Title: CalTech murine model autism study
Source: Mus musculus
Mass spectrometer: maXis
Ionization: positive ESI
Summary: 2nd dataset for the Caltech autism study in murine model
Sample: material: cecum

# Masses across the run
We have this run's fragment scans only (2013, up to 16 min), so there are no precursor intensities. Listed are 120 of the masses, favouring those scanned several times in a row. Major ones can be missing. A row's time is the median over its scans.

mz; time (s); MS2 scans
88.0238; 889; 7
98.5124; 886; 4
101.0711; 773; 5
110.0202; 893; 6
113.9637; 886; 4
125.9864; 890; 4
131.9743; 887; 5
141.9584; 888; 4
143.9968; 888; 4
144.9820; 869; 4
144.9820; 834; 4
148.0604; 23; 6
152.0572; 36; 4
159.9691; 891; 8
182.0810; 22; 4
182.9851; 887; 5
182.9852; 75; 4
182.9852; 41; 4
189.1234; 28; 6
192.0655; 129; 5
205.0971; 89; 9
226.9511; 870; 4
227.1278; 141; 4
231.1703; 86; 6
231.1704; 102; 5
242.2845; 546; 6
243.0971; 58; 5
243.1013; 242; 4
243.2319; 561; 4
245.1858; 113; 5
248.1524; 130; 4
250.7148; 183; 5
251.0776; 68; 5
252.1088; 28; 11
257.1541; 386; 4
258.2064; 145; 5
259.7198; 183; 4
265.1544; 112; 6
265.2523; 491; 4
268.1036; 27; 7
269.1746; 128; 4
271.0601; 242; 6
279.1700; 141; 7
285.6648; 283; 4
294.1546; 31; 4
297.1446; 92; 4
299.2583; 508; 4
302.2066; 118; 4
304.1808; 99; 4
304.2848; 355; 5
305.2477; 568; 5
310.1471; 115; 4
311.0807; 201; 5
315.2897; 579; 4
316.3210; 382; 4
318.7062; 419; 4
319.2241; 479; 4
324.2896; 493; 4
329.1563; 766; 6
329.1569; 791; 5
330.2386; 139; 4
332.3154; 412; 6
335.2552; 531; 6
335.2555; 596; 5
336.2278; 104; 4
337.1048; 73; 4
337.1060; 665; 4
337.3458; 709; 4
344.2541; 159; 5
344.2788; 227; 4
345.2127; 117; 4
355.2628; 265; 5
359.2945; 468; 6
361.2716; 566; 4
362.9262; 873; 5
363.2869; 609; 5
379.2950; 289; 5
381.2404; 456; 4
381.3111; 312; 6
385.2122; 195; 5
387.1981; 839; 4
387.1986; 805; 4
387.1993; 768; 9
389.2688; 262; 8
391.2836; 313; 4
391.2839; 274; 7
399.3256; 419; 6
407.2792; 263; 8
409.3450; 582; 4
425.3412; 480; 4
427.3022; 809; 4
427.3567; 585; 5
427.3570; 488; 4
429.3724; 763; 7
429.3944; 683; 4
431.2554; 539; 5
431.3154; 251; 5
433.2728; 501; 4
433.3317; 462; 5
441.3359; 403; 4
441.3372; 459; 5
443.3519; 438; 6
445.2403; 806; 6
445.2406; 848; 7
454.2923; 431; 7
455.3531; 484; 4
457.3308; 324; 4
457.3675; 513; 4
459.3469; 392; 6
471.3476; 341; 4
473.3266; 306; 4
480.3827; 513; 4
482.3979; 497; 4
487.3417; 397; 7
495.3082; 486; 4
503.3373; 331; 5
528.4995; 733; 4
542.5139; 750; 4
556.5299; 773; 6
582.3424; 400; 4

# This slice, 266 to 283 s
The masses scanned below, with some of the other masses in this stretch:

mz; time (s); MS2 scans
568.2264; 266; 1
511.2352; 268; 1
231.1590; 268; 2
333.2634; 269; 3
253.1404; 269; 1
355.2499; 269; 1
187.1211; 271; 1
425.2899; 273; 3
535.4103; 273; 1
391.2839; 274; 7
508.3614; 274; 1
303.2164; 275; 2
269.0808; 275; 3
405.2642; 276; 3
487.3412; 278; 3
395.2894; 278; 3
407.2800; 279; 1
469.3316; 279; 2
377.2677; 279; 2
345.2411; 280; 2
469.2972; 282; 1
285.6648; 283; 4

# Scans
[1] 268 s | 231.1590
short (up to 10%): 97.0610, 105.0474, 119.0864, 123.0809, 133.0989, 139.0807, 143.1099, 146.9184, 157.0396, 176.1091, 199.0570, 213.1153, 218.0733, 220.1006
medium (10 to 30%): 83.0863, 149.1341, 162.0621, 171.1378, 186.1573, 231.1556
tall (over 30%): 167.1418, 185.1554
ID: Ion formula C12H23O4+; adduct and structure open. This scan alone may not settle the call.

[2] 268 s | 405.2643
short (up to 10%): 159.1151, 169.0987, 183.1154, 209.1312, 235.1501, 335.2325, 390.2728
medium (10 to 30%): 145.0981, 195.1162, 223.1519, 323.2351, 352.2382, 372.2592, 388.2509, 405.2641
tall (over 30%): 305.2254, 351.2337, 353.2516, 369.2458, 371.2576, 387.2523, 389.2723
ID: Likely formula C24H36O5 ([M+H]+, ion C24H37O5+). Class: Steroids and steroid derivatives.
Annotated peaks: 183.1154 C14H15+; 195.1162 C15H15+; 209.1312 C16H17+; 223.1519 C10H23O5+ (C14H14 lost); 305.2254 C23H29+; 323.2351 C23H31O+; 351.2337 C24H31O2+ (3 H2O lost); 387.2523 C24H35O4+ (H2O lost); 405.2641 C24H37O5+ (precursor)

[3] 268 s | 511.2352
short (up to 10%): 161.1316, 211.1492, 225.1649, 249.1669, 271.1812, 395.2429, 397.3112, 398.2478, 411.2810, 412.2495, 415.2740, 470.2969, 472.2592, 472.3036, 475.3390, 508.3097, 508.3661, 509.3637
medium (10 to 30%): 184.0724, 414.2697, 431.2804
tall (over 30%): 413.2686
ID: Likely formula C24H40O8S ([M+Na]+, ion C24H40NaO8S+).
Annotated peaks: 161.1316 C12H17+; 413.2686 C24H38NaO4+ (H2O4S lost)

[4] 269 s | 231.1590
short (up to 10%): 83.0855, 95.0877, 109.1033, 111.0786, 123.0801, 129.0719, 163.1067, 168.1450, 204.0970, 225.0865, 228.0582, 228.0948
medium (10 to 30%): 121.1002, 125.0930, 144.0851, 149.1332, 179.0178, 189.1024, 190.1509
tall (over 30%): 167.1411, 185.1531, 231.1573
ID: Likely formula C12H22O4 ([M+H]+, ion C12H23O4+).
Annotated peaks: 83.0855 C6H11+ (C6H12O4 lost); 121.1002 C9H13+; 123.0801 C8H11O+; 149.1332 C11H17+; 185.1531 C11H21O2+ (CH2O2 lost); 231.1573 C12H23O4+ (precursor)

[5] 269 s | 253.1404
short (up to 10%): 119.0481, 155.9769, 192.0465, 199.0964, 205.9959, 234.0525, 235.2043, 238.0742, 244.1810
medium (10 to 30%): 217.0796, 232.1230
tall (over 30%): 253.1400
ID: Elutes with scan 4, and the two masses fit one molecule, C12H22O4, as [M+H]+ there and [M+Na]+ here. The ion is then C12H22NaO4+.

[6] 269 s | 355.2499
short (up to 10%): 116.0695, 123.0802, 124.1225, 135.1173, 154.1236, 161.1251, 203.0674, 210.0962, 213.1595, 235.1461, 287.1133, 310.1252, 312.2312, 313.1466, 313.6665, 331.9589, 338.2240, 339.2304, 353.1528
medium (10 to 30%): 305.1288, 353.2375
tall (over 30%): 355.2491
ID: Losses from the precursor: NH3 to 338.2240. Low-mass fragments fit 154.1236 C9H16NO+, 135.1173 C10H15+, 116.0695 C5H10NO2+.

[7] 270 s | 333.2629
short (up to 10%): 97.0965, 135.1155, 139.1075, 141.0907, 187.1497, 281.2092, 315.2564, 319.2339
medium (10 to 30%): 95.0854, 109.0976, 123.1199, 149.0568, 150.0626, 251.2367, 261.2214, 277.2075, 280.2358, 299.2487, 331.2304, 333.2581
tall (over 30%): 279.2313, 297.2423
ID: Likely formula C18H36O5 ([M+H]+, ion C18H37O5+). Class: Fatty Acyls.
Annotated peaks: 95.0854 C7H11+; 135.1155 C10H15+; 141.0907 C8H13O2+; 251.2367 C17H31O+; 261.2214 C18H29O+; 279.2313 C18H31O2+ (3 H2O lost); 281.2092 C17H29O3+; 297.2423 C18H33O3+ (2 H2O lost)

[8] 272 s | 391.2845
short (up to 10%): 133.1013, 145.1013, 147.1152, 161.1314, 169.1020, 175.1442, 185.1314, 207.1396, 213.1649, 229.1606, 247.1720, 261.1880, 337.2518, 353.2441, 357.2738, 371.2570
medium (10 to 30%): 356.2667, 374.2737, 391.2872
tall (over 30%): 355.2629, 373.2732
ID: Ion formula C24H39O4+; adduct and structure open. Class: Steroids and steroid derivatives.
Annotated peaks: 145.1013 C11H13+; 147.1152 C11H15+; 213.1649 C16H21+ (C8H18O4 lost); 337.2518 C24H33O+ (3 H2O lost); 355.2629 C24H35O2+ (2 H2O lost); 373.2732 C24H37O3+ (H2O lost); 391.2872 C24H39O4+ (precursor)
Chance of each structure: 3beta-Hydroxy-11-oxo-5beta-cholan-24-oic Acid, CC(CCC(=O)O)C1CCC2C3CCC4CC(O)CCC4(C)C3C(=O)CC12C as [M+H]+ (0.06); cholic acid, CC(CCC(=O)O)C1CCC2C3C(O)CC4CC(O)CCC4(C)C3CC(O)C12C as [M+H-H2O]+ (0.04); 3a,7k-chenodeoxy-cholic-acid, CC(CCC(=O)O)C1CCC2C3C(=O)CC4CC(O)CCC4(C)C3CCC12C as [M+H]+ (0.04); none of these (0.86)

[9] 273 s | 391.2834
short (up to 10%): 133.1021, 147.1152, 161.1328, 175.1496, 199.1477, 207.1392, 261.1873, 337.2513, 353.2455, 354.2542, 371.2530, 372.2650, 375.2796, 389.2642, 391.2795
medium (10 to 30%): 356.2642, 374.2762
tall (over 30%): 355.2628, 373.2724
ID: Ion formula C24H39O4+; adduct and structure open. Class: Steroids and steroid derivatives.
Annotated peaks: 133.1021 C10H13+; 147.1152 C11H15+; 161.1328 C12H17+; 207.1392 C13H19O2+ (C11H20O2 lost); 355.2628 C24H35O2+ (2 H2O lost); 373.2724 C24H37O3+ (H2O lost); 391.2795 C24H39O4+ (precursor)
Chance of each structure: 3beta-Hydroxy-11-oxo-5beta-cholan-24-oic Acid, CC(CCC(=O)O)C1CCC2C3CCC4CC(O)CCC4(C)C3C(=O)CC12C as [M+H]+ (0.06); cholic acid, CC(CCC(=O)O)C1CCC2C3C(O)CC4CC(O)CCC4(C)C3CC(O)C12C as [M+H-H2O]+ (0.04); 3a,7k-chenodeoxy-cholic-acid, CC(CCC(=O)O)C1CCC2C3C(=O)CC4CC(O)CCC4(C)C3CCC12C as [M+H]+ (0.04); none of these (0.86)

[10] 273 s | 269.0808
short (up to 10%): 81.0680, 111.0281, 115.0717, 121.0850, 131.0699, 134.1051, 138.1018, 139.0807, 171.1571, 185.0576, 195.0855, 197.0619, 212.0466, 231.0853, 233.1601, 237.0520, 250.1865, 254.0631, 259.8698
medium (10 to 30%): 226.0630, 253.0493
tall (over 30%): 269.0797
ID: Likely formula C16H12O4 ([M+H]+, ion C16H13O4+).

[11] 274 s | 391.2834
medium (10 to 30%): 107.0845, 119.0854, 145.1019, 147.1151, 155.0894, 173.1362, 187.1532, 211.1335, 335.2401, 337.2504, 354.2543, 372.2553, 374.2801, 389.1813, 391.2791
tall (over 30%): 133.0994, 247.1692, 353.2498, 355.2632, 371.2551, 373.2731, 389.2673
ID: Ion formula C24H39O4+; adduct and structure open.

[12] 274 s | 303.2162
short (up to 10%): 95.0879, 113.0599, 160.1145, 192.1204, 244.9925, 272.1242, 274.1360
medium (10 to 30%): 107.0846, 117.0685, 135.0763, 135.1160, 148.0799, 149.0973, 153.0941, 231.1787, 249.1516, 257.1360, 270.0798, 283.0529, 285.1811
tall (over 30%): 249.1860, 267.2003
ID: Best ion formula, uncertain: C16H31O5+. Much of the strong signal is not assigned to this ion.

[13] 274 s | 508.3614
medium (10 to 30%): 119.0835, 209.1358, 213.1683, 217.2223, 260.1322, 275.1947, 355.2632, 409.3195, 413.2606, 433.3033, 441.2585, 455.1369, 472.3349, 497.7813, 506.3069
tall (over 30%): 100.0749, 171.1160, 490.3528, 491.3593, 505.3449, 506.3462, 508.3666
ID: Best ion formula, uncertain: C29H50NO6+. This scan alone may not settle the call.

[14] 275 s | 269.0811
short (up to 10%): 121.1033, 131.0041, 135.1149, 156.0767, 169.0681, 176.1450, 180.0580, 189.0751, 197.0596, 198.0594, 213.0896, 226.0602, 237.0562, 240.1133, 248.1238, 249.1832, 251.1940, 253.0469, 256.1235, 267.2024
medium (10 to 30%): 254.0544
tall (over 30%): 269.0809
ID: Ion formula C16H13O4+; adduct and structure open.

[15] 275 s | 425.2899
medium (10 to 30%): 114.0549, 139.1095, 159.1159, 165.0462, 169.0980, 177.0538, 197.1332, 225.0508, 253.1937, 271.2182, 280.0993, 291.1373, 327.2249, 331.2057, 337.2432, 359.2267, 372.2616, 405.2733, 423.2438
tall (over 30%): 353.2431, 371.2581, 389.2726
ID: Likely formula C24H40O6 ([M+H]+, ion C24H41O6+). Much of the strong signal is not assigned to this ion.

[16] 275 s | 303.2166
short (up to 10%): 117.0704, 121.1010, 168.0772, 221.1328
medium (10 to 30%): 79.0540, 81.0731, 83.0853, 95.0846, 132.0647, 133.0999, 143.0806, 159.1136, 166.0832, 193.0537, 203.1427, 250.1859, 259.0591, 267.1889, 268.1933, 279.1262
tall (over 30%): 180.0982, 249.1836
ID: Best ion formula, uncertain: C16H31O5+.
Annotated peaks: 79.0540 C6H7+; 83.0853 C6H11+; 95.0846 C7H11+; 117.0704 C9H9+; 121.1010 C9H13+; 133.0999 C10H13+; 203.1427 C14H19O+; 249.1836 C16H25O2+ (3 H2O lost)

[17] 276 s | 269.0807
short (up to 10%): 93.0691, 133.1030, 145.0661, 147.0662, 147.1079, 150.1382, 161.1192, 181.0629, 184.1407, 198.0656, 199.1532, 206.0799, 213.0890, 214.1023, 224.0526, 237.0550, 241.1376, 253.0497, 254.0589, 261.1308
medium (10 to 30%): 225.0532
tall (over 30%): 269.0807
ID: Ion formula C16H13O4+; adduct and structure open.

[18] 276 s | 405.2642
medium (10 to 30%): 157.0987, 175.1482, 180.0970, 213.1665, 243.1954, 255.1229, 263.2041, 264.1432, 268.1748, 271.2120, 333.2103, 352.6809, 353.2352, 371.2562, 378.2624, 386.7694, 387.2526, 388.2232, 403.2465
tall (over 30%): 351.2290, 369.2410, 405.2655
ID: Ion formula C24H37O5+; adduct and structure open.

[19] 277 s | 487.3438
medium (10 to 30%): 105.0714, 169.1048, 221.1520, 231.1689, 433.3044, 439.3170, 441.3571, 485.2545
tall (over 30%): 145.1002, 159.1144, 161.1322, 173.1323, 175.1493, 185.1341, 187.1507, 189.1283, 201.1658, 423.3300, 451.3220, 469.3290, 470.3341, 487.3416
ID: Ion formula C30H47O5+; adduct and structure open.

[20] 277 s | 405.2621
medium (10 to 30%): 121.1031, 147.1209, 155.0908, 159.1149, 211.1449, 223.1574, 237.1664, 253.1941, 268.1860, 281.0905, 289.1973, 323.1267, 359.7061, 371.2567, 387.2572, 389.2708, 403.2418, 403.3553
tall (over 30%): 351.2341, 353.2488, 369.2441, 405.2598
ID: Likely formula C24H36O5 ([M+H]+, ion C24H37O5+).

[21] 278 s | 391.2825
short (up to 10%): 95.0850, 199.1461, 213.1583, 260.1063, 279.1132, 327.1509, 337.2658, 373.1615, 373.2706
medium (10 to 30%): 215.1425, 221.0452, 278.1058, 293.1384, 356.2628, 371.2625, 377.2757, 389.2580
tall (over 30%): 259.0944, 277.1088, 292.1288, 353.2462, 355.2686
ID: Ion formula C24H39O4+; adduct and structure open. This scan alone may not settle the call. Much of the strong signal is not assigned to this ion.

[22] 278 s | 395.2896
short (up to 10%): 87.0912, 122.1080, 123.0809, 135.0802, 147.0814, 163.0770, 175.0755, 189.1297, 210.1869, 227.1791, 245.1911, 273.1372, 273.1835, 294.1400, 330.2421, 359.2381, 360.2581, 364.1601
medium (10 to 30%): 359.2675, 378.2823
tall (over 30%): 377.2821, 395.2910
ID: Best ion formula, uncertain: C22H39N2O4+.
Annotated peaks: 87.0912 C4H11N2+; 123.0809 C8H11O+; 135.0802 C9H11O+; 147.0814 C10H11O+; 175.0755 C11H11O2+; 245.1911 C17H25O+ (C5H14N2O3 lost); 330.2421 C21H32NO2+; 359.2675 C22H35N2O2+ (2 H2O lost); 377.2821 C22H37N2O3+ (H2O lost); 395.2910 C22H39N2O4+ (precursor)

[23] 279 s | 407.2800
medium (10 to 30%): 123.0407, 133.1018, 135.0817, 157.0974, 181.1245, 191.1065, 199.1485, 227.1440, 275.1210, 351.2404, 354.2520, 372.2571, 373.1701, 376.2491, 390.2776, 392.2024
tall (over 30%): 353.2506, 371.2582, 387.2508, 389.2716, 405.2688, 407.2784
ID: Ion formula C24H39O5+; adduct and structure open.

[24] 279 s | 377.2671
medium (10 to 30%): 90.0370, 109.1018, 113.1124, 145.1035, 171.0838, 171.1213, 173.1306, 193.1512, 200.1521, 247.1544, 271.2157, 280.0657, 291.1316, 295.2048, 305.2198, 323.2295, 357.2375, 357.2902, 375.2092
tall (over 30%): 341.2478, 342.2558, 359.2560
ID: Likely formula C23H36O4 ([M+H]+, ion C23H37O4+). Much of the strong signal is not assigned to this ion.

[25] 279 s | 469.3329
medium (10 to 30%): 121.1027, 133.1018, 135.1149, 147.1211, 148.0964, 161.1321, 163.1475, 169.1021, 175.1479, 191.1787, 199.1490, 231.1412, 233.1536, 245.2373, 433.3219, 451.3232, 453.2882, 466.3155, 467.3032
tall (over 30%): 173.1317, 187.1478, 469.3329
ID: Best ion formula, uncertain: C30H45O4+.

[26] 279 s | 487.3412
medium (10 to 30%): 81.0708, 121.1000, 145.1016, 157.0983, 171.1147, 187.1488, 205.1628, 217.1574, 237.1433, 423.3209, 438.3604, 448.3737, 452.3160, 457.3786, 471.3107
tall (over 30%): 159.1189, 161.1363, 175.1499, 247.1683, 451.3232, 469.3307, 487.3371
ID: Ion formula C30H47O5+; adduct and structure open.

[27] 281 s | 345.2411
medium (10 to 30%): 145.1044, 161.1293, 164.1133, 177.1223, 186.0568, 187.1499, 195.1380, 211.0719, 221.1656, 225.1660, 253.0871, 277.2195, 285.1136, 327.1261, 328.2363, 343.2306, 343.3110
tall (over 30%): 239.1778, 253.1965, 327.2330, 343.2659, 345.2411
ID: Ion formula C22H33O3+; adduct and structure open. Much of the strong signal is not assigned to this ion.

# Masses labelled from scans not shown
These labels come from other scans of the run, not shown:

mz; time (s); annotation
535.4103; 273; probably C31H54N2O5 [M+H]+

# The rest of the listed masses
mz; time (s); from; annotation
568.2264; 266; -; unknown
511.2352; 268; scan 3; probably C24H40O8S [M+Na]+
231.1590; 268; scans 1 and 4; probably C12H22O4 [M+H]+
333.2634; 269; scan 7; probably C18H36O5 [M+H]+
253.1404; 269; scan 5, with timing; probably [M+Na]+ of the molecule that gives 231.1590 (C12H22O4)
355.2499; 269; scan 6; unknown
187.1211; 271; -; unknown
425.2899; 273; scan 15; probably C24H40O6 [M+H]+ (the spectrum may be mixed)
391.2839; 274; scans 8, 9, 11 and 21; C24H39O4+
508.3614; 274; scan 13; tentatively C29H50NO6+
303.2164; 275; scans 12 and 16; tentatively C16H31O5+ (the spectrum may be mixed)
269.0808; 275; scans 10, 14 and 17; probably C16H12O4 [M+H]+
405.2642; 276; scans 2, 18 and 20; probably C24H36O5 [M+H]+
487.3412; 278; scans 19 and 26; probably C30H47O5+
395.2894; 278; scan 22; tentatively C22H39N2O4+
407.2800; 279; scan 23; probably C24H39O5+
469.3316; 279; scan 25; tentatively C30H45O4+
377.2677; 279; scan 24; probably C23H36O4 [M+H]+ (the spectrum may be mixed)
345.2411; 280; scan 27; probably C22H33O3+ (the spectrum may be mixed)
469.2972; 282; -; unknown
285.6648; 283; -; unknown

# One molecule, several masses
- At 268 s, 2 masses probably come from one molecule, C12H22O4: 231.1590 [M+H]+ and 253.1404 [M+Na]+.